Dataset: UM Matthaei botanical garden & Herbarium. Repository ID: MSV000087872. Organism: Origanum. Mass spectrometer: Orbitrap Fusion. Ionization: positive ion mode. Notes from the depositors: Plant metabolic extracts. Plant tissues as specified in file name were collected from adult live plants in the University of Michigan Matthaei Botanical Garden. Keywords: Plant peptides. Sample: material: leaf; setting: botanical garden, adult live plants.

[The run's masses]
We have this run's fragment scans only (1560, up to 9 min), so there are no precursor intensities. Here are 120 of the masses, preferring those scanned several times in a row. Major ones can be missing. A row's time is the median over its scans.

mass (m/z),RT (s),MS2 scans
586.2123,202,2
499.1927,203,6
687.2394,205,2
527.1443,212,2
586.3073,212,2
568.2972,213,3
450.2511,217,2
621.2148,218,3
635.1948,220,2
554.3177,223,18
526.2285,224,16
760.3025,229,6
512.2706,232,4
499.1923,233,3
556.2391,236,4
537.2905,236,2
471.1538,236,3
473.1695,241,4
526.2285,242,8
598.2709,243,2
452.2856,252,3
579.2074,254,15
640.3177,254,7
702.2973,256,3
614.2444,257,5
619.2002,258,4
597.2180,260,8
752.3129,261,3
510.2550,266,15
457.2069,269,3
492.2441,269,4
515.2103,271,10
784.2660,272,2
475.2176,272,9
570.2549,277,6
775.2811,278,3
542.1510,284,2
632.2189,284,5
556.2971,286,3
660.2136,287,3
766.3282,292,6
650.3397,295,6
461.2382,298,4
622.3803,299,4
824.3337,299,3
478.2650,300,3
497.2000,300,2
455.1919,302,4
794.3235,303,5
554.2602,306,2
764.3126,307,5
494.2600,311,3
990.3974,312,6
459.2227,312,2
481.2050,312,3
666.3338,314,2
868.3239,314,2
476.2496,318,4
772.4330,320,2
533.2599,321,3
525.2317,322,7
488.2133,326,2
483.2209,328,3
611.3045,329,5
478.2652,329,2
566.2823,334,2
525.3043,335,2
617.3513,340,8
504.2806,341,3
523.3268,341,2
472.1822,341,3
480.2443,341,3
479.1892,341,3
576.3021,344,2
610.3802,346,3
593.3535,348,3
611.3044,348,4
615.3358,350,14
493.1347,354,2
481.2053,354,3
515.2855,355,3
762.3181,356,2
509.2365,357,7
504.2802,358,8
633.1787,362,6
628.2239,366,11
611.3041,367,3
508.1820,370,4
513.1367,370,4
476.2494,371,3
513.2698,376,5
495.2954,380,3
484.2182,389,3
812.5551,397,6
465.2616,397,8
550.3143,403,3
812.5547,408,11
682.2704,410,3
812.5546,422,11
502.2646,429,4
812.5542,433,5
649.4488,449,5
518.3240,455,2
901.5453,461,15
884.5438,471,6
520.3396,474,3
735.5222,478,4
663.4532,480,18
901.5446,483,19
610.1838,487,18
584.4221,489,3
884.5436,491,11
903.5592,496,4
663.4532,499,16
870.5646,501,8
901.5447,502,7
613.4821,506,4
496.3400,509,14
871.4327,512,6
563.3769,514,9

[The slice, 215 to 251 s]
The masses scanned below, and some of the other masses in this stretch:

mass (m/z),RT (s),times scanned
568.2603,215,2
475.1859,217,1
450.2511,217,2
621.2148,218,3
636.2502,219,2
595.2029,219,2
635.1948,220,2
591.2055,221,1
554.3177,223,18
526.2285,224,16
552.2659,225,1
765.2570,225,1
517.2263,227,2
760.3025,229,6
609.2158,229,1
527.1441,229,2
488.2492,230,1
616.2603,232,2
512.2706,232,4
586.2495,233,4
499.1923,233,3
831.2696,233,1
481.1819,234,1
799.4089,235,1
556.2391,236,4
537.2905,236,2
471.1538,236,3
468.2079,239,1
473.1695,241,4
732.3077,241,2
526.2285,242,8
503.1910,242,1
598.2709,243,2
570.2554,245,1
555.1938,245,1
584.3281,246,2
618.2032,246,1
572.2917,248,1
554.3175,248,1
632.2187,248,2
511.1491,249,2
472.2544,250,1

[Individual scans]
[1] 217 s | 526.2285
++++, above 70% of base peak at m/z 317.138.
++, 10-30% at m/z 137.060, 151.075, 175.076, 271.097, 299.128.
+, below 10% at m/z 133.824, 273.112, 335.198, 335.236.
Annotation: Tentatively 4,7'-Epoxy-3'-methoxy-4',5,9,9'-lignanetetrol 9'-glucoside, COc1cc(C2Oc3c(O)cc(CCCO)cc3C2COC2OC(CO)C(O)C(O)C2O)ccc1O or a related isomer (C25H32O11, [M+NH4]+). Likely class: 2-arylbenzofuran flavonoids.
Peak assignments:
  m/z 317.138 C18H21O5+
  m/z 299.128 C18H19O4+
  m/z 273.112 C16H17O4+
  m/z 271.097 C16H15O4+
  m/z 175.076 C11H11O2+
  m/z 151.075 C9H11O2+
  m/z 137.060 C8H9O2+
Chance of each structure for C25H32O11 [M+NH4]+:
  4,7'-Epoxy-3'-methoxy-4',5,9,9'-lignanetetrol 9'-glucoside, COc1cc(C2Oc3c(O)cc(CCCO)cc3C2COC2OC(CO)C(O)C(O)C2O)ccc1O 0.28
  Massonianoside D, COc1cc(C2Oc3c(O)cc(CCCO)cc3C2CO)ccc1OC1OC(CO)C(O)C(O)C1O 0.04
  none of these 0.68

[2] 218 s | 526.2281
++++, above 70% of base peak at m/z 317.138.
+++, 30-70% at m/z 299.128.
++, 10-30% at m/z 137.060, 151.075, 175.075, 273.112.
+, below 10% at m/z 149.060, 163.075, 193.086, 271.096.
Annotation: Tentatively 4,7'-Epoxy-3'-methoxy-4',5,9,9'-lignanetetrol 9'-glucoside, COc1cc(C2Oc3c(O)cc(CCCO)cc3C2COC2OC(CO)C(O)C(O)C2O)ccc1O or a related isomer (C25H32O11, [M+NH4]+). Likely class: 2-arylbenzofuran flavonoids.
Peak assignments:
  m/z 317.138 C18H21O5+
  m/z 299.128 C18H19O4+
  m/z 273.112 C16H17O4+
  m/z 271.096 C16H15O4+
  m/z 193.086 C11H13O3+
  m/z 175.075 C11H11O2+
  m/z 151.075 C9H11O2+
  m/z 149.060 C9H9O2+
  m/z 137.060 C8H9O2+
Chance of each structure for C25H32O11 [M+NH4]+:
  4,7'-Epoxy-3'-methoxy-4',5,9,9'-lignanetetrol 9'-glucoside, COc1cc(C2Oc3c(O)cc(CCCO)cc3C2COC2OC(CO)C(O)C(O)C2O)ccc1O 0.28
  Massonianoside D, COc1cc(C2Oc3c(O)cc(CCCO)cc3C2CO)ccc1OC1OC(CO)C(O)C(O)C1O 0.04
  none of these 0.68

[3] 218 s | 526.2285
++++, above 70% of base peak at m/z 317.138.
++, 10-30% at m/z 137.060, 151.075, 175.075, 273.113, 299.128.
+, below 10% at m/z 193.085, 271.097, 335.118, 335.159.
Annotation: Tentatively 4,7'-Epoxy-3'-methoxy-4',5,9,9'-lignanetetrol 9'-glucoside, COc1cc(C2Oc3c(O)cc(CCCO)cc3C2COC2OC(CO)C(O)C(O)C2O)ccc1O or a related isomer (C25H32O11, [M+NH4]+). Likely class: 2-arylbenzofuran flavonoids.
Peak assignments:
  m/z 317.138 C18H21O5+
  m/z 299.128 C18H19O4+
  m/z 273.113 C16H17O4+
  m/z 271.097 C16H15O4+
  m/z 175.075 C11H11O2+
  m/z 151.075 C9H11O2+
  m/z 137.060 C8H9O2+
Chance of each structure for C25H32O11 [M+NH4]+:
  4,7'-Epoxy-3'-methoxy-4',5,9,9'-lignanetetrol 9'-glucoside, COc1cc(C2Oc3c(O)cc(CCCO)cc3C2COC2OC(CO)C(O)C(O)C2O)ccc1O 0.28
  Massonianoside D, COc1cc(C2Oc3c(O)cc(CCCO)cc3C2CO)ccc1OC1OC(CO)C(O)C(O)C1O 0.04
  none of these 0.68

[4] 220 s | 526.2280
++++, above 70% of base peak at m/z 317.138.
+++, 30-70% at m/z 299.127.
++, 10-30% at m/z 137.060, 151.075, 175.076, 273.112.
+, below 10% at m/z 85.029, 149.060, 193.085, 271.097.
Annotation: Tentatively 4,7'-Epoxy-3'-methoxy-4',5,9,9'-lignanetetrol 9'-glucoside, COc1cc(C2Oc3c(O)cc(CCCO)cc3C2COC2OC(CO)C(O)C(O)C2O)ccc1O or a related isomer (C25H32O11, [M+NH4]+). Likely class: 2-arylbenzofuran flavonoids.
Peak assignments:
  m/z 317.138 C18H21O5+
  m/z 299.127 C18H19O4+
  m/z 273.112 C16H17O4+
  m/z 271.097 C16H15O4+
  m/z 175.076 C11H11O2+
  m/z 151.075 C9H11O2+
  m/z 149.060 C9H9O2+
  m/z 137.060 C8H9O2+
Chance of each structure for C25H32O11 [M+NH4]+:
  4,7'-Epoxy-3'-methoxy-4',5,9,9'-lignanetetrol 9'-glucoside, COc1cc(C2Oc3c(O)cc(CCCO)cc3C2COC2OC(CO)C(O)C(O)C2O)ccc1O 0.28
  Massonianoside D, COc1cc(C2Oc3c(O)cc(CCCO)cc3C2CO)ccc1OC1OC(CO)C(O)C(O)C1O 0.04
  none of these 0.68

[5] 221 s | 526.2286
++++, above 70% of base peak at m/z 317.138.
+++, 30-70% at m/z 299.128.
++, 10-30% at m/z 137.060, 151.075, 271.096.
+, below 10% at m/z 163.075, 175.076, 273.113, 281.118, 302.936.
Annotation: Tentatively 4,7'-Epoxy-3'-methoxy-4',5,9,9'-lignanetetrol 9'-glucoside, COc1cc(C2Oc3c(O)cc(CCCO)cc3C2COC2OC(CO)C(O)C(O)C2O)ccc1O or a related isomer (C25H32O11, [M+NH4]+). Likely class: 2-arylbenzofuran flavonoids.
Peak assignments:
  m/z 317.138 C18H21O5+
  m/z 299.128 C18H19O4+
  m/z 273.113 C16H17O4+
  m/z 271.096 C16H15O4+
  m/z 175.076 C11H11O2+
  m/z 151.075 C9H11O2+
  m/z 137.060 C8H9O2+
Chance of each structure for C25H32O11 [M+NH4]+:
  4,7'-Epoxy-3'-methoxy-4',5,9,9'-lignanetetrol 9'-glucoside, COc1cc(C2Oc3c(O)cc(CCCO)cc3C2COC2OC(CO)C(O)C(O)C2O)ccc1O 0.28
  Massonianoside D, COc1cc(C2Oc3c(O)cc(CCCO)cc3C2CO)ccc1OC1OC(CO)C(O)C(O)C1O 0.04
  none of these 0.68

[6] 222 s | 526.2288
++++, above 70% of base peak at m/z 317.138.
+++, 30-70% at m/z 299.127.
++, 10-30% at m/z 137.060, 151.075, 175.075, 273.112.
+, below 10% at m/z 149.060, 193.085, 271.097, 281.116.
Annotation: Tentatively 4,7'-Epoxy-3'-methoxy-4',5,9,9'-lignanetetrol 9'-glucoside, COc1cc(C2Oc3c(O)cc(CCCO)cc3C2COC2OC(CO)C(O)C(O)C2O)ccc1O or a related isomer (C25H32O11, [M+NH4]+). Likely class: 2-arylbenzofuran flavonoids.
Peak assignments:
  m/z 317.138 C18H21O5+
  m/z 299.127 C18H19O4+
  m/z 273.112 C16H17O4+
  m/z 271.097 C16H15O4+
  m/z 193.085 C11H13O3+
  m/z 175.075 C11H11O2+
  m/z 151.075 C9H11O2+
  m/z 149.060 C9H9O2+
  m/z 137.060 C8H9O2+
Chance of each structure for C25H32O11 [M+NH4]+:
  4,7'-Epoxy-3'-methoxy-4',5,9,9'-lignanetetrol 9'-glucoside, COc1cc(C2Oc3c(O)cc(CCCO)cc3C2COC2OC(CO)C(O)C(O)C2O)ccc1O 0.28
  Massonianoside D, COc1cc(C2Oc3c(O)cc(CCCO)cc3C2CO)ccc1OC1OC(CO)C(O)C(O)C1O 0.04
  none of these 0.68

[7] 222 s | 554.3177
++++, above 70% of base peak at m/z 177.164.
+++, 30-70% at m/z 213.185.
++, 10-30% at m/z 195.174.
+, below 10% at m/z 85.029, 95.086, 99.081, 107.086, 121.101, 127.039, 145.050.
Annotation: Ion C25H48NO12+, likely [M+NH4]+ of C25H44O12; structure open.
Peak assignments:
  m/z 213.185 C13H25O2+
  m/z 195.174 C13H23O+
  m/z 177.164 C13H21+
  m/z 145.050 C6H9O4+
  m/z 121.101 C9H13+
  m/z 107.086 C8H11+
  m/z 99.081 C6H11O+
  m/z 85.029 C4H5O2+

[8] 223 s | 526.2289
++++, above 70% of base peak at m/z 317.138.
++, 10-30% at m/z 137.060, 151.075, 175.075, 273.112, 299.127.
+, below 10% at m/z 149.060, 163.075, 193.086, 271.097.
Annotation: Tentatively 4,7'-Epoxy-3'-methoxy-4',5,9,9'-lignanetetrol 9'-glucoside, COc1cc(C2Oc3c(O)cc(CCCO)cc3C2COC2OC(CO)C(O)C(O)C2O)ccc1O or a related isomer (C25H32O11, [M+NH4]+). Likely class: 2-arylbenzofuran flavonoids.
Peak assignments:
  m/z 317.138 C18H21O5+
  m/z 299.127 C18H19O4+
  m/z 273.112 C16H17O4+
  m/z 271.097 C16H15O4+
  m/z 175.075 C11H11O2+
  m/z 151.075 C9H11O2+
  m/z 137.060 C8H9O2+
Chance of each structure for C25H32O11 [M+NH4]+:
  4,7'-Epoxy-3'-methoxy-4',5,9,9'-lignanetetrol 9'-glucoside, COc1cc(C2Oc3c(O)cc(CCCO)cc3C2COC2OC(CO)C(O)C(O)C2O)ccc1O 0.28
  Massonianoside D, COc1cc(C2Oc3c(O)cc(CCCO)cc3C2CO)ccc1OC1OC(CO)C(O)C(O)C1O 0.04
  none of these 0.68

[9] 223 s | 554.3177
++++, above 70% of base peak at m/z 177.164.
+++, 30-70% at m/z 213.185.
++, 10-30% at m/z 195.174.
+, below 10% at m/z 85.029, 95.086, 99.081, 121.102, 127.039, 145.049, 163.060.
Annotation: Ion C25H48NO12+, likely [M+NH4]+ of C25H44O12; structure open.
Peak assignments:
  m/z 213.185 C13H25O2+
  m/z 195.174 C13H23O+
  m/z 177.164 C13H21+
  m/z 163.060 C6H11O5+
  m/z 145.049 C6H9O4+
  m/z 121.102 C9H13+
  m/z 99.081 C6H11O+
  m/z 95.086 C7H11+
  m/z 85.029 C4H5O2+

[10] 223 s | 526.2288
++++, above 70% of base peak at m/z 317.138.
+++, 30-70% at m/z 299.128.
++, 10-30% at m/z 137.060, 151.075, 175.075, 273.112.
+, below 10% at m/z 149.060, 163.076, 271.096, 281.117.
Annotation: Tentatively 4,7'-Epoxy-3'-methoxy-4',5,9,9'-lignanetetrol 9'-glucoside, COc1cc(C2Oc3c(O)cc(CCCO)cc3C2COC2OC(CO)C(O)C(O)C2O)ccc1O or a related isomer (C25H32O11, [M+NH4]+). Likely class: 2-arylbenzofuran flavonoids.
Peak assignments:
  m/z 317.138 C18H21O5+
  m/z 299.128 C18H19O4+
  m/z 273.112 C16H17O4+
  m/z 271.096 C16H15O4+
  m/z 175.075 C11H11O2+
  m/z 151.075 C9H11O2+
  m/z 137.060 C8H9O2+
Chance of each structure for C25H32O11 [M+NH4]+:
  4,7'-Epoxy-3'-methoxy-4',5,9,9'-lignanetetrol 9'-glucoside, COc1cc(C2Oc3c(O)cc(CCCO)cc3C2COC2OC(CO)C(O)C(O)C2O)ccc1O 0.28
  Massonianoside D, COc1cc(C2Oc3c(O)cc(CCCO)cc3C2CO)ccc1OC1OC(CO)C(O)C(O)C1O 0.04
  none of these 0.68

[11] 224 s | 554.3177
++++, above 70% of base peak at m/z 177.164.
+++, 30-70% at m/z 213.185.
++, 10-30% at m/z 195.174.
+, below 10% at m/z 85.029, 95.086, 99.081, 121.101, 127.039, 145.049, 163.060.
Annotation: Ion C25H48NO12+, likely [M+NH4]+ of C25H44O12; structure open.
Peak assignments:
  m/z 213.185 C13H25O2+
  m/z 195.174 C13H23O+
  m/z 177.164 C13H21+
  m/z 145.049 C6H9O4+
  m/z 121.101 C9H13+
  m/z 99.081 C6H11O+
  m/z 95.086 C7H11+
  m/z 85.029 C4H5O2+

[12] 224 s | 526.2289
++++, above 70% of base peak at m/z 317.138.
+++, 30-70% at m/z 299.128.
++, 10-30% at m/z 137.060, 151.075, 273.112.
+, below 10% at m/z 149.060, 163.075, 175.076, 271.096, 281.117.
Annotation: Tentatively 4,7'-Epoxy-3'-methoxy-4',5,9,9'-lignanetetrol 9'-glucoside, COc1cc(C2Oc3c(O)cc(CCCO)cc3C2COC2OC(CO)C(O)C(O)C2O)ccc1O or a related isomer (C25H32O11, [M+NH4]+). Likely class: 2-arylbenzofuran flavonoids.
Peak assignments:
  m/z 317.138 C18H21O5+
  m/z 299.128 C18H19O4+
  m/z 273.112 C16H17O4+
  m/z 271.096 C16H15O4+
  m/z 175.076 C11H11O2+
  m/z 151.075 C9H11O2+
  m/z 137.060 C8H9O2+
Chance of each structure for C25H32O11 [M+NH4]+:
  4,7'-Epoxy-3'-methoxy-4',5,9,9'-lignanetetrol 9'-glucoside, COc1cc(C2Oc3c(O)cc(CCCO)cc3C2COC2OC(CO)C(O)C(O)C2O)ccc1O 0.28
  Massonianoside D, COc1cc(C2Oc3c(O)cc(CCCO)cc3C2CO)ccc1OC1OC(CO)C(O)C(O)C1O 0.04
  none of these 0.68

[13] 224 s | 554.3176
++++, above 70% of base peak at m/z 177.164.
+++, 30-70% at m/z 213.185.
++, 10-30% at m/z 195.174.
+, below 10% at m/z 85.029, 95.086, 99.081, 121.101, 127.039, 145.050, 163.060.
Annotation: Ion C25H48NO12+, likely [M+NH4]+ of C25H44O12; structure open.
Peak assignments:
  m/z 213.185 C13H25O2+
  m/z 195.174 C13H23O+
  m/z 177.164 C13H21+
  m/z 163.060 C6H11O5+
  m/z 145.050 C6H9O4+
  m/z 121.101 C9H13+
  m/z 99.081 C6H11O+
  m/z 95.086 C7H11+
  m/z 85.029 C4H5O2+

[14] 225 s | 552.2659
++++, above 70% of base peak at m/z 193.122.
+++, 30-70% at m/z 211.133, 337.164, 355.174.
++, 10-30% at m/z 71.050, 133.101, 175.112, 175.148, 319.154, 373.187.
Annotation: Ion C24H42NO13+, likely [M+NH4]+ of C24H38O13; structure open.
Peak assignments:
  m/z 373.187 C18H29O8+ (C6H13NO5 lost)
  m/z 355.174 C18H27O7+ (C6H15NO6 lost)
  m/z 211.133 C12H19O3+
  m/z 193.122 C12H17O2+
  m/z 175.148 C13H19+
  m/z 175.112 C12H15O+
  m/z 133.101 C10H13+
  m/z 71.050 C4H7O+
Chance of each structure for C24H38O13 [M+NH4]+:
  CCC=CCC1C(=O)CCC1CC(=O)OCC1OC(OC2(CO)OC(CO)C(O)C2O)C(O)C(O)C1O (in silico) 0.13
  none of these 0.87

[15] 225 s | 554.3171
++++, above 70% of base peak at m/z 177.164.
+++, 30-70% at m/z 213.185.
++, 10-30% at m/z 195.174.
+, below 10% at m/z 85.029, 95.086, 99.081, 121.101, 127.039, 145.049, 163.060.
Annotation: Ion C25H48NO12+, likely [M+NH4]+ of C25H44O12; structure open.
Peak assignments:
  m/z 213.185 C13H25O2+
  m/z 195.174 C13H23O+
  m/z 177.164 C13H21+
  m/z 145.049 C6H9O4+
  m/z 121.101 C9H13+
  m/z 99.081 C6H11O+
  m/z 85.029 C4H5O2+

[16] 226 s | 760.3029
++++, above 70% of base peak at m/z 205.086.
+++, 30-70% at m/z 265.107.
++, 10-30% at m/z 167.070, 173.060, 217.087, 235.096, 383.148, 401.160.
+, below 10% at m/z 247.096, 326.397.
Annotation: [M+NH4]+ of Eleutheroside E (C34H46O18); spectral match. COc1cc(C2OCC3C(c4cc(OC)c(OC5OC(CO)C(O)C(O)C5O)c(OC)c4)OCC23)cc(OC)c1OC1OC(CO)C(O)C(O)C1O Regioisomers cannot be ruled out by MS2. Belongs to Lignans, neolignans and related compounds > Lignan glycosides.
Peak assignments:
  m/z 401.160 C22H25O7+
  m/z 383.148 C22H23O6+
  m/z 265.107 C14H17O5+
  m/z 247.096 C14H15O4+
  m/z 235.096 C13H15O4+
  m/z 217.087 C13H13O3+
  m/z 205.086 C12H13O3+
  m/z 173.060 C11H9O2+
  m/z 167.070 C9H11O3+

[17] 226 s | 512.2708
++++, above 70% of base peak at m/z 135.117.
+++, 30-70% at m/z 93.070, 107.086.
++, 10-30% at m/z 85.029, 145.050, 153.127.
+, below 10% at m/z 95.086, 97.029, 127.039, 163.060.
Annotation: Ion C22H42NO12+, likely [M+NH4]+ of C22H38O12; structure open. Likely class: Prenol lipids.
Peak assignments:
  m/z 163.060 C6H11O5+
  m/z 153.127 C10H17O+
  m/z 145.050 C6H9O4+
  m/z 135.117 C10H15+
  m/z 107.086 C8H11+
  m/z 97.029 C5H5O2+
  m/z 95.086 C7H11+
  m/z 93.070 C7H9+
  m/z 85.029 C4H5O2+

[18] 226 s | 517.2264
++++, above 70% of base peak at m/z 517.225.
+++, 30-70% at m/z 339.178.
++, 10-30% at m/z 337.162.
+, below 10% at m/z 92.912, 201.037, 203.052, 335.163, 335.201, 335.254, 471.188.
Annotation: Ion C22H38NaO12+, likely [M+Na]+ of C22H38O12; structure open.
Peak assignments:
  m/z 517.225 C22H38NaO12+ precursor
  m/z 339.178 C16H28NaO6+ (C6H10O6 lost)
  m/z 337.162 C16H26NaO6+ (C6H12O6 lost)
  m/z 203.052 C6H12NaO6+
  m/z 201.037 C6H10NaO6+
Chance of each structure for C22H38O12 [M+Na]+:
  C=CC(C)(CCC=C(C)COC1OC(CO)C(O)C(O)C1O)OC1OC(CO)C(O)C(O)C1O (in silico) 0.15
  CC(=CCOC1OC(CO)C(O)C(O)C1O)CCC=C(C)COC1OC(CO)C(O)C(O)C1O 0.13
  none of these 0.72

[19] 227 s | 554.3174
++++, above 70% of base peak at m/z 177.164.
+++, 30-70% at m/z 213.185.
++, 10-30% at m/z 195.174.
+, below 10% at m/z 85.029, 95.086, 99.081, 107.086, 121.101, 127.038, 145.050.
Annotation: Ion C25H48NO12+, likely [M+NH4]+ of C25H44O12; structure open.
Peak assignments:
  m/z 213.185 C13H25O2+
  m/z 195.174 C13H23O+
  m/z 177.164 C13H21+
  m/z 145.050 C6H9O4+
  m/z 121.101 C9H13+
  m/z 107.086 C8H11+
  m/z 99.081 C6H11O+
  m/z 85.029 C4H5O2+

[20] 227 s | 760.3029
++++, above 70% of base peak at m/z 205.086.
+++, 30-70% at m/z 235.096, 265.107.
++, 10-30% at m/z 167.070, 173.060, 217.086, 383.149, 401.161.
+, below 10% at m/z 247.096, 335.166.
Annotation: Neutral formula C34H46O18 ([M+NH4]+); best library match Eleutheroside E, SMILES COc1cc(C2OCC3C(c4cc(OC)c(OC5OC(CO)C(O)C(O)C5O)c(OC)c4)OCC23)cc(OC)c1OC1OC(CO)C(O)C(O)C1O. Regioisomers cannot be ruled out by MS2. Class: Lignan glycosides.
Peak assignments:
  m/z 401.161 C22H25O7+
  m/z 383.149 C22H23O6+
  m/z 265.107 C14H17O5+
  m/z 247.096 C14H15O4+
  m/z 235.096 C13H15O4+
  m/z 217.086 C13H13O3+
  m/z 205.086 C12H13O3+
  m/z 173.060 C11H9O2+
  m/z 167.070 C9H11O3+

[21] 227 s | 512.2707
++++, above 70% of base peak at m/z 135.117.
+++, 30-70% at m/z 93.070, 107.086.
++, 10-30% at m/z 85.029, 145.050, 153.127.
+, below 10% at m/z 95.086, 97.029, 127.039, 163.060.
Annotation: Ion C22H42NO12+, likely [M+NH4]+ of C22H38O12; structure open. Likely class: Prenol lipids.
Peak assignments:
  m/z 163.060 C6H11O5+
  m/z 153.127 C10H17O+
  m/z 145.050 C6H9O4+
  m/z 135.117 C10H15+
  m/z 107.086 C8H11+
  m/z 97.029 C5H5O2+
  m/z 95.086 C7H11+
  m/z 93.070 C7H9+
  m/z 85.029 C4H5O2+

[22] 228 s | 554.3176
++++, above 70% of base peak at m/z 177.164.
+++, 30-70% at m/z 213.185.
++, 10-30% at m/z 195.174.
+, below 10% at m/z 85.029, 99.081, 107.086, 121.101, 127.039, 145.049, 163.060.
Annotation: Ion C25H48NO12+, likely [M+NH4]+ of C25H44O12; structure open.
Peak assignments:
  m/z 213.185 C13H25O2+
  m/z 195.174 C13H23O+
  m/z 177.164 C13H21+
  m/z 145.049 C6H9O4+
  m/z 121.101 C9H13+
  m/z 99.081 C6H11O+
  m/z 85.029 C4H5O2+

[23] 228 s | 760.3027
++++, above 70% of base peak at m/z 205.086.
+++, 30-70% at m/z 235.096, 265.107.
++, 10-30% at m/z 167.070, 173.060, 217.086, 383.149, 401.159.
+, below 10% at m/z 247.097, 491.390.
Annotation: Neutral formula C34H46O18 ([M+NH4]+); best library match Eleutheroside E, SMILES COc1cc(C2OCC3C(c4cc(OC)c(OC5OC(CO)C(O)C(O)C5O)c(OC)c4)OCC23)cc(OC)c1OC1OC(CO)C(O)C(O)C1O. Stereochemistry is not determined. Belongs to Lignan glycosides.
Peak assignments:
  m/z 401.159 C22H25O7+
  m/z 383.149 C22H23O6+
  m/z 265.107 C14H17O5+
  m/z 247.097 C14H15O4+
  m/z 235.096 C13H15O4+
  m/z 217.086 C13H13O3+
  m/z 205.086 C12H13O3+
  m/z 173.060 C11H9O2+
  m/z 167.070 C9H11O3+

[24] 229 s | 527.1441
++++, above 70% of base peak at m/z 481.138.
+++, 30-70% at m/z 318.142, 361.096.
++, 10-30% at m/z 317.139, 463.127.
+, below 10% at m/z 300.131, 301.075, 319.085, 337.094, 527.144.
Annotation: Losses from the precursor: CH2O2 to 481.138, CH2O2 + H2O to 463.127. Candidate ion formulas, none certain: C29H23N2O8+, score 0.55. Top candidate: [M+H]+ of C29H22N2O8. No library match.

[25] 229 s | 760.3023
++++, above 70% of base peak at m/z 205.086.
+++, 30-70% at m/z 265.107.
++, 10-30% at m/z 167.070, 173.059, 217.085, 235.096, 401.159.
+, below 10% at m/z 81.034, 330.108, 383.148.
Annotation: [M+NH4]+ of Eleutheroside E (C34H46O18); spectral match. C1(O)C(CO)OC(Oc2c(OC)cc(C3OCC4C(c5cc(OC)c(OC6OC(CO)C(O)C(O)C6O)c(OC)c5)OCC34)cc2OC)C(O)C1O No standard was run, so an isomer is possible. (Lignan glycosides).
Peak assignments:
  m/z 401.159 C22H25O7+
  m/z 383.148 C22H23O6+
  m/z 265.107 C14H17O5+
  m/z 235.096 C13H15O4+
  m/z 217.085 C13H13O3+
  m/z 205.086 C12H13O3+
  m/z 173.059 C11H9O2+
  m/z 167.070 C9H11O3+

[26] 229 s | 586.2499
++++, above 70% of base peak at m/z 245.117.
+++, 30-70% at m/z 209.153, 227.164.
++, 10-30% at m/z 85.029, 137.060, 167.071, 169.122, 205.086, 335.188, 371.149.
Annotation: Ion C27H40NO13+, likely [M+NH4]+ of C27H36O13; structure open.
Peak assignments:
  m/z 245.117 C15H17O3+
  m/z 227.164 C13H23O3+
  m/z 209.153 C13H21O2+
  m/z 205.086 C12H13O3+
  m/z 169.122 C10H17O2+
  m/z 167.071 C9H11O3+
  m/z 137.060 C8H9O2+
  m/z 85.029 C4H5O2+

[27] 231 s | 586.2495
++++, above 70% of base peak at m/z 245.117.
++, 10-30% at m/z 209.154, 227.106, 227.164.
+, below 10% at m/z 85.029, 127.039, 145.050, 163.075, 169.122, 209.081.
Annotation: Ion C27H40NO13+, likely [M+NH4]+ of C27H36O13; structure open.
Peak assignments:
  m/z 245.117 C15H17O3+
  m/z 227.164 C13H23O3+
  m/z 227.106 C15H15O2+
  m/z 209.154 C13H21O2+
  m/z 209.081 C11H13O4+
  m/z 169.122 C10H17O2+
  m/z 163.075 C10H11O2+
  m/z 145.050 C6H9O4+
  m/z 85.029 C4H5O2+

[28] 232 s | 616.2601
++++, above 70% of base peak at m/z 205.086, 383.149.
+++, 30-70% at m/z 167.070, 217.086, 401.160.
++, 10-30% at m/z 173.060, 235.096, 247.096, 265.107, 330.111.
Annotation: Ion C28H42NO14+, likely [M+NH4]+ of C28H38O14; structure open. Likely class: Lignan glycosides.
Peak assignments:
  m/z 330.111 C18H18O6+•
  m/z 265.107 C14H17O5+
  m/z 247.096 C14H15O4+
  m/z 235.096 C13H15O4+
  m/z 217.086 C13H13O3+
  m/z 205.086 C12H13O3+
  m/z 173.060 C11H9O2+
  m/z 167.070 C9H11O3+

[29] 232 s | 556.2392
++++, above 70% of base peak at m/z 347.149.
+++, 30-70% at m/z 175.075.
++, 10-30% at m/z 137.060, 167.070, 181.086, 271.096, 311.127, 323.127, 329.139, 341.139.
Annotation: Ion C26H38NO12+, likely [M+NH4]+ of C26H34O12; structure open.
Peak assignments:
  m/z 347.149 C19H23O6+
  m/z 329.139 C19H21O5+
  m/z 271.096 C16H15O4+
  m/z 181.086 C10H13O3+
  m/z 175.075 C11H11O2+
  m/z 167.070 C9H11O3+
  m/z 137.060 C8H9O2+

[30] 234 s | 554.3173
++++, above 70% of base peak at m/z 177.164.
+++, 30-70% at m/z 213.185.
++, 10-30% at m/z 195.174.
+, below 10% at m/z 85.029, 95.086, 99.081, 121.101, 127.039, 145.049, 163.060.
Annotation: Ion C25H48NO12+, likely [M+NH4]+ of C25H44O12; structure open.
Peak assignments:
  m/z 213.185 C13H25O2+
  m/z 195.174 C13H23O+
  m/z 177.164 C13H21+
  m/z 145.049 C6H9O4+
  m/z 121.101 C9H13+
  m/z 99.081 C6H11O+
  m/z 95.086 C7H11+
  m/z 85.029 C4H5O2+

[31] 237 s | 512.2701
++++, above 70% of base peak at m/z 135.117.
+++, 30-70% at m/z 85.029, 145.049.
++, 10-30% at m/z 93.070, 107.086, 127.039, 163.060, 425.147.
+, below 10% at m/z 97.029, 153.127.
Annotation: Ion C22H42NO12+, likely [M+NH4]+ of C22H38O12; structure open. Likely class: Prenol lipids.
Peak assignments:
  m/z 163.060 C6H11O5+
  m/z 153.127 C10H17O+
  m/z 145.049 C6H9O4+
  m/z 135.117 C10H15+
  m/z 107.086 C8H11+
  m/z 97.029 C5H5O2+
  m/z 93.070 C7H9+
  m/z 85.029 C4H5O2+

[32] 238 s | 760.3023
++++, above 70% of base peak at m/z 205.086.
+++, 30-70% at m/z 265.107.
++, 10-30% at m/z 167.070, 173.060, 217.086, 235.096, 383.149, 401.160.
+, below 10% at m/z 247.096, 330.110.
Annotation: Putatively Eleutheroside E (C34H46O18, [M+NH4]+): COc1cc(C2OCC3C(c4cc(OC)c(OC5OC(CO)C(O)C(O)C5O)c(OC)c4)OCC23)cc(OC)c1OC1OC(CO)C(O)C(O)C1O Stereochemistry is not determined. Belongs to Lignan glycosides.
Peak assignments:
  m/z 401.160 C22H25O7+
  m/z 383.149 C22H23O6+
  m/z 265.107 C14H17O5+
  m/z 247.096 C14H15O4+
  m/z 235.096 C13H15O4+
  m/z 217.086 C13H13O3+
  m/z 205.086 C12H13O3+
  m/z 173.060 C11H9O2+
  m/z 167.070 C9H11O3+

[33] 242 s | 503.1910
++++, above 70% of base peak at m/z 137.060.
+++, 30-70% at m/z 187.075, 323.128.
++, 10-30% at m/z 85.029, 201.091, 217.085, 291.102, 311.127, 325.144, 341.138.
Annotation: The ion is C26H31O10+.
Peak assignments:
  m/z 341.138 C20H21O5+ (C6H10O5 lost)
  m/z 325.144 C20H21O4+ (C6H10O6 lost)
  m/z 323.128 C20H19O4+ (C6H12O6 lost)
  m/z 311.127 C19H19O4+ (C7H12O6 lost)
  m/z 291.102 C19H15O3+
  m/z 217.085 C13H13O3+
  m/z 201.091 C13H13O2+
  m/z 187.075 C12H11O2+
  m/z 137.060 C8H9O2+
  m/z 85.029 C4H5O2+

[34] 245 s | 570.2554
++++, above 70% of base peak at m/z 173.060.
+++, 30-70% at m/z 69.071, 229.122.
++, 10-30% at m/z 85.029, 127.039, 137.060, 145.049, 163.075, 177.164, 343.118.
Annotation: Ion C27H40NO12+, likely [M+NH4]+ of C27H36O12; structure open. Likely class: Organooxygen compounds.
Peak assignments:
  m/z 229.122 C15H17O2+
  m/z 177.164 C13H21+
  m/z 173.060 C11H9O2+
  m/z 163.075 C10H11O2+
  m/z 145.049 C6H9O4+
  m/z 137.060 C8H9O2+
  m/z 85.029 C4H5O2+
  m/z 69.071 C5H9+

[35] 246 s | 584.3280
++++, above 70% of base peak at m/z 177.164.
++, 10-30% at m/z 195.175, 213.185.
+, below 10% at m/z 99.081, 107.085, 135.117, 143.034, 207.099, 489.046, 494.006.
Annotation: By mass alone: 135.117 C10H15+, 107.085 C8H11+, 99.081 C6H11O+. No confident formula. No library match.

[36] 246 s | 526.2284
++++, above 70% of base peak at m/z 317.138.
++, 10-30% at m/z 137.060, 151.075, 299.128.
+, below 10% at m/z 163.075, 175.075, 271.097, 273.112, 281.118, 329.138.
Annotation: Tentatively 4,7'-Epoxy-3'-methoxy-4',5,9,9'-lignanetetrol 9'-glucoside, COc1cc(C2Oc3c(O)cc(CCCO)cc3C2COC2OC(CO)C(O)C(O)C2O)ccc1O or a related isomer (C25H32O11, [M+NH4]+). Likely class: 2-arylbenzofuran flavonoids.
Peak assignments:
  m/z 317.138 C18H21O5+
  m/z 299.128 C18H19O4+
  m/z 273.112 C16H17O4+
  m/z 271.097 C16H15O4+
  m/z 175.075 C11H11O2+
  m/z 151.075 C9H11O2+
  m/z 137.060 C8H9O2+
Chance of each structure for C25H32O11 [M+NH4]+:
  4,7'-Epoxy-3'-methoxy-4',5,9,9'-lignanetetrol 9'-glucoside, COc1cc(C2Oc3c(O)cc(CCCO)cc3C2COC2OC(CO)C(O)C(O)C2O)ccc1O 0.28
  Massonianoside D, COc1cc(C2Oc3c(O)cc(CCCO)cc3C2CO)ccc1OC1OC(CO)C(O)C(O)C1O 0.04
  none of these 0.68

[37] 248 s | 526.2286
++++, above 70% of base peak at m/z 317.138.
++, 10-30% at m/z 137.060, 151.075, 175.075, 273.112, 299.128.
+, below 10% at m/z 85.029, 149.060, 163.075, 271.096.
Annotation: Tentatively 4,7'-Epoxy-3'-methoxy-4',5,9,9'-lignanetetrol 9'-glucoside, COc1cc(C2Oc3c(O)cc(CCCO)cc3C2COC2OC(CO)C(O)C(O)C2O)ccc1O or a related isomer (C25H32O11, [M+NH4]+). Likely class: 2-arylbenzofuran flavonoids.
Peak assignments:
  m/z 317.138 C18H21O5+
  m/z 299.128 C18H19O4+
  m/z 273.112 C16H17O4+
  m/z 271.096 C16H15O4+
  m/z 175.075 C11H11O2+
  m/z 151.075 C9H11O2+
  m/z 137.060 C8H9O2+
Chance of each structure for C25H32O11 [M+NH4]+:
  4,7'-Epoxy-3'-methoxy-4',5,9,9'-lignanetetrol 9'-glucoside, COc1cc(C2Oc3c(O)cc(CCCO)cc3C2COC2OC(CO)C(O)C(O)C2O)ccc1O 0.28
  Massonianoside D, COc1cc(C2Oc3c(O)cc(CCCO)cc3C2CO)ccc1OC1OC(CO)C(O)C(O)C1O 0.04
  none of these 0.68

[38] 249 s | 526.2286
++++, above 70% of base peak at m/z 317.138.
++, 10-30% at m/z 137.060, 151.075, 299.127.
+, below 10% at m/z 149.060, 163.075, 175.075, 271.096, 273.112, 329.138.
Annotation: Tentatively 4,7'-Epoxy-3'-methoxy-4',5,9,9'-lignanetetrol 9'-glucoside, COc1cc(C2Oc3c(O)cc(CCCO)cc3C2COC2OC(CO)C(O)C(O)C2O)ccc1O or a related isomer (C25H32O11, [M+NH4]+). Likely class: 2-arylbenzofuran flavonoids.
Peak assignments:
  m/z 317.138 C18H21O5+
  m/z 299.127 C18H19O4+
  m/z 273.112 C16H17O4+
  m/z 271.096 C16H15O4+
  m/z 175.075 C11H11O2+
  m/z 151.075 C9H11O2+
  m/z 137.060 C8H9O2+
Chance of each structure for C25H32O11 [M+NH4]+:
  4,7'-Epoxy-3'-methoxy-4',5,9,9'-lignanetetrol 9'-glucoside, COc1cc(C2Oc3c(O)cc(CCCO)cc3C2COC2OC(CO)C(O)C(O)C2O)ccc1O 0.28
  Massonianoside D, COc1cc(C2Oc3c(O)cc(CCCO)cc3C2CO)ccc1OC1OC(CO)C(O)C(O)C1O 0.04
  none of these 0.68

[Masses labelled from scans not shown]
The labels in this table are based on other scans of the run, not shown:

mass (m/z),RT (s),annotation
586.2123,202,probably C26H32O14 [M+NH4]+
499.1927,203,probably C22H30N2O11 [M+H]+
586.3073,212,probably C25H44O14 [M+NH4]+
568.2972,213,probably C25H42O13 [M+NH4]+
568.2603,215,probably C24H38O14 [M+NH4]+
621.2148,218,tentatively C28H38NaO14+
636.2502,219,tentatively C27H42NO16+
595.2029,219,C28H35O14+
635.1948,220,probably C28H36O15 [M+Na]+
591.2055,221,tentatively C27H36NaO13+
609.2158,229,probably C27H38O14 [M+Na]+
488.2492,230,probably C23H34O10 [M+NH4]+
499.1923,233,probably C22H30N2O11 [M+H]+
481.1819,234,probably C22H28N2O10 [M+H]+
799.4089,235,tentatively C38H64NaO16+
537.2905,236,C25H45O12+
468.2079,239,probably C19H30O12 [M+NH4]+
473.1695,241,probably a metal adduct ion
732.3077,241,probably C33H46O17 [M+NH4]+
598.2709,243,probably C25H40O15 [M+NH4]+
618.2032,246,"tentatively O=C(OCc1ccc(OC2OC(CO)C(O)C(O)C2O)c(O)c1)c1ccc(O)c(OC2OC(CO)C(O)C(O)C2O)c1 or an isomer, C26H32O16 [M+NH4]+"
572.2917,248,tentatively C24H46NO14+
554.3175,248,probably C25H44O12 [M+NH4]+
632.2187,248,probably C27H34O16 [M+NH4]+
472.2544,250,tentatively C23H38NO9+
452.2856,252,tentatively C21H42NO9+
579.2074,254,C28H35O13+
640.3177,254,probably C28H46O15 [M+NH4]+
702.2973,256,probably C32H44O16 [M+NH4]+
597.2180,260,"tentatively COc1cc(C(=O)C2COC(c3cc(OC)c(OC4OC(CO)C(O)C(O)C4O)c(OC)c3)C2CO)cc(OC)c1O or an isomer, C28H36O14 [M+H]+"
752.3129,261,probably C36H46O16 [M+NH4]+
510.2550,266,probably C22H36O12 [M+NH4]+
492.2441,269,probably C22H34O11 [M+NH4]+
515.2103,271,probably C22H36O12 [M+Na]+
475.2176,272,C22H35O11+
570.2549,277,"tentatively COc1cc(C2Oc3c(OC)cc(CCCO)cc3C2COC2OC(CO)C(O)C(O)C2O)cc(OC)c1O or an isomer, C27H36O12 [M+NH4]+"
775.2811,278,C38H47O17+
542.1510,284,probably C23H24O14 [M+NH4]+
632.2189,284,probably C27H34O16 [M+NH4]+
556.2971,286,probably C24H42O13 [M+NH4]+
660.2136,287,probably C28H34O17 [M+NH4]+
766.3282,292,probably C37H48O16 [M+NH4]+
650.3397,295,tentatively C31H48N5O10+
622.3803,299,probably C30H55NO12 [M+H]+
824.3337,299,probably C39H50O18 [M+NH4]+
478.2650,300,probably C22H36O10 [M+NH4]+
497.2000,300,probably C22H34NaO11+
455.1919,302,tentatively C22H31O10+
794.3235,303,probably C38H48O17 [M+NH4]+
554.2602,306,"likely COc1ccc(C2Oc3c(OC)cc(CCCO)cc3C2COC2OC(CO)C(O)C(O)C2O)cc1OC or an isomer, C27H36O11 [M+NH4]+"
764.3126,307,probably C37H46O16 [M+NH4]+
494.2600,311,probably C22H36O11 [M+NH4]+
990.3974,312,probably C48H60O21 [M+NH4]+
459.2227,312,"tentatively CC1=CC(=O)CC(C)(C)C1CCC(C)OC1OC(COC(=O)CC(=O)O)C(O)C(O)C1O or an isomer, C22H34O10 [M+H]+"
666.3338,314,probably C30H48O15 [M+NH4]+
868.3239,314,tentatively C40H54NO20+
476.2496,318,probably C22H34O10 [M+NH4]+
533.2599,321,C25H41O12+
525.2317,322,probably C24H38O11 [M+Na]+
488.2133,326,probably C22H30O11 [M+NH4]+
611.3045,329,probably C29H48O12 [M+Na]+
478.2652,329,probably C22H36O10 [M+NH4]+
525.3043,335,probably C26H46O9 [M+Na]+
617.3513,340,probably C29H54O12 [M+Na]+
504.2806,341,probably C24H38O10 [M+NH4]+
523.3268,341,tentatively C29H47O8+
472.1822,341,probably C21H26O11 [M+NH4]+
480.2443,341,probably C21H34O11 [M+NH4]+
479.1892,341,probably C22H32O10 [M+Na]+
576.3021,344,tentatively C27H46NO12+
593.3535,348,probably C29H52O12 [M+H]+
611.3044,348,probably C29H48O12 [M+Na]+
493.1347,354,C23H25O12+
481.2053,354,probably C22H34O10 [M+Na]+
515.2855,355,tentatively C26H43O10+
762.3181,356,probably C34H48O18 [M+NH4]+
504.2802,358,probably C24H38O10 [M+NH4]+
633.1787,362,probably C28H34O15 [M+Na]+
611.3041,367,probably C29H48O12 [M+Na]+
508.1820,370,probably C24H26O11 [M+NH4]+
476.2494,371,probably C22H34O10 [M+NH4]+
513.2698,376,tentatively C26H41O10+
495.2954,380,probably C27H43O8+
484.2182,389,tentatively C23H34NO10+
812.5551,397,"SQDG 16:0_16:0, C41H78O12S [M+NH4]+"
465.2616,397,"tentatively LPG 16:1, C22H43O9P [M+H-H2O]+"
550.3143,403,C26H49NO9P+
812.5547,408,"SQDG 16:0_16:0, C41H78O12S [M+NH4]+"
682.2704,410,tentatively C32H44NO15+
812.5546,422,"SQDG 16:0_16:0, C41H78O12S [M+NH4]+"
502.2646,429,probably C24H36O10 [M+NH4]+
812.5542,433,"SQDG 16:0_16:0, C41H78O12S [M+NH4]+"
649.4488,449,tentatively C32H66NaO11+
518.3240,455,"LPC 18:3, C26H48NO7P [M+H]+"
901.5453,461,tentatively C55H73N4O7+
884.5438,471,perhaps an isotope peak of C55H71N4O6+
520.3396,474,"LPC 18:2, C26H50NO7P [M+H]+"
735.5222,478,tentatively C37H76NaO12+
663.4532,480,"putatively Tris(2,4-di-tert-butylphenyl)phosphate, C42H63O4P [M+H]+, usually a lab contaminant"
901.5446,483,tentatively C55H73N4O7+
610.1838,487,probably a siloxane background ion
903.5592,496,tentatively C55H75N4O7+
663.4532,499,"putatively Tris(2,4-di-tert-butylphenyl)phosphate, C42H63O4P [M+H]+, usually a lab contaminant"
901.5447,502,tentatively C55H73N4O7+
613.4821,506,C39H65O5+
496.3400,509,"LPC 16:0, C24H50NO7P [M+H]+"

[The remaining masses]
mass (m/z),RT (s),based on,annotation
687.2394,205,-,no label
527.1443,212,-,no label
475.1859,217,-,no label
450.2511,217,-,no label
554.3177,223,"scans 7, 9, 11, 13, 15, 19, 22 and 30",probably C25H44O12 [M+NH4]+
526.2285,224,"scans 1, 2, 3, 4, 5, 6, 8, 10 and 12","tentatively 4,7'-Epoxy-3'-methoxy-4',5,9,9'-lignanetetrol 9'-glucoside or an isomer, C25H32O11 [M+NH4]+"
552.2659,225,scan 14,probably C24H38O13 [M+NH4]+
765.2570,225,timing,probably [M+Na]+ of the molecule that gives 760.3025 (putatively Eleutheroside E or an isomer)
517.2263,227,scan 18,probably C22H38O12 [M+Na]+
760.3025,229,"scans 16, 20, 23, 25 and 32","putatively Eleutheroside E or an isomer, C34H46O18 [M+NH4]+"
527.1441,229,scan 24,no label
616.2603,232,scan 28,probably C28H38O14 [M+NH4]+
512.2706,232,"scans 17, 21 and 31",probably C22H38O12 [M+NH4]+
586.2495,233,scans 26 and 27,probably C27H36O13 [M+NH4]+
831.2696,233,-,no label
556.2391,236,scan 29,probably C26H34O12 [M+NH4]+
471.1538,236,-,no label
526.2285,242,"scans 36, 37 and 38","tentatively 4,7'-Epoxy-3'-methoxy-4',5,9,9'-lignanetetrol 9'-glucoside or an isomer, C25H32O11 [M+NH4]+"
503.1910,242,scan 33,C26H31O10+
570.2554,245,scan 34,probably C27H36O12 [M+NH4]+
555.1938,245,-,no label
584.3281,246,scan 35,no label
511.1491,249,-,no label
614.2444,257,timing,probably [M+NH4]+ of the molecule that gives 597.2180 (C28H36O14)
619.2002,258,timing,probably [M+Na]+ of the molecule that gives 597.2180 (C28H36O14)
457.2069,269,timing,probably [M+H-2H2O]+ of the molecule that gives 510.2550 (C22H36O12)
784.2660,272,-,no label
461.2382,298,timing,probably [M+H]+ of the molecule that gives 478.2650 (C22H36O10)
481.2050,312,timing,probably [M+Na]+ of the molecule that gives 459.2227 (C22H34O10)
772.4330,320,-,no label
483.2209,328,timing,probably [M+Na]+ of the molecule that gives 478.2652 (C22H36O10)
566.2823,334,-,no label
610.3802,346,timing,probably [M+NH4]+ of the molecule that gives 593.3535 (C29H52O12)
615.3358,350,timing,probably [M+Na]+ of the molecule that gives 593.3535 (C29H52O12)
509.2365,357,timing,probably [M+Na]+ of the molecule that gives 504.2802 (C24H38O10)
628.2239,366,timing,probably [M+NH4]+ of the molecule that gives 633.1787 (C28H34O15)
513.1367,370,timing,probably [M+Na]+ of the molecule that gives 508.1820 (C24H26O11)
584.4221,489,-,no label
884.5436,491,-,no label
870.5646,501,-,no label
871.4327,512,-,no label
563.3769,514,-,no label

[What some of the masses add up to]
- At 229 s, 2 masses probably come from one molecule, putatively Eleutheroside E or an isomer (C34H46O18): 760.3025 [M+NH4]+ and 765.2570 [M+Na]+.
- At 260 s, 3 masses probably come from one molecule, tentatively COc1cc(C(=O)C2COC(c3cc(OC)c(OC4OC(CO)C(O)C(O)C4O)c(OC)c3)C2CO)cc(OC)c1O or an isomer (C28H36O14): 597.2180 [M+H]+, 619.2002 [M+Na]+ and 614.2444 [M+NH4]+.
- At 266 s, 2 masses probably come from one molecule, C22H36O12: 510.2550 [M+NH4]+ and 457.2069 [M+H-2H2O]+.
- At 300 s, 2 masses probably come from one molecule, C22H36O10: 478.2650 [M+NH4]+ and 461.2382 [M+H]+.
- At 312 s, 2 masses probably come from one molecule, tentatively CC1=CC(=O)CC(C)(C)C1CCC(C)OC1OC(COC(=O)CC(=O)O)C(O)C(O)C1O or an isomer (C22H34O10): 459.2227 [M+H]+ and 481.2050 [M+Na]+.
- At 329 s, 2 masses probably come from one molecule, C22H36O10: 478.2652 [M+NH4]+ and 483.2209 [M+Na]+.
- At 348 s, 3 masses probably come from one molecule, C29H52O12: 593.3535 [M+H]+, 615.3358 [M+Na]+ and 610.3802 [M+NH4]+.
- At 358 s, 2 masses probably come from one molecule, C24H38O10: 504.2802 [M+NH4]+ and 509.2365 [M+Na]+.
- At 362 s, 2 masses probably come from one molecule, C28H34O15: 633.1787 [M+Na]+ and 628.2239 [M+NH4]+.
- At 370 s, 2 masses probably come from one molecule, C24H26O11: 508.1820 [M+NH4]+ and 513.1367 [M+Na]+.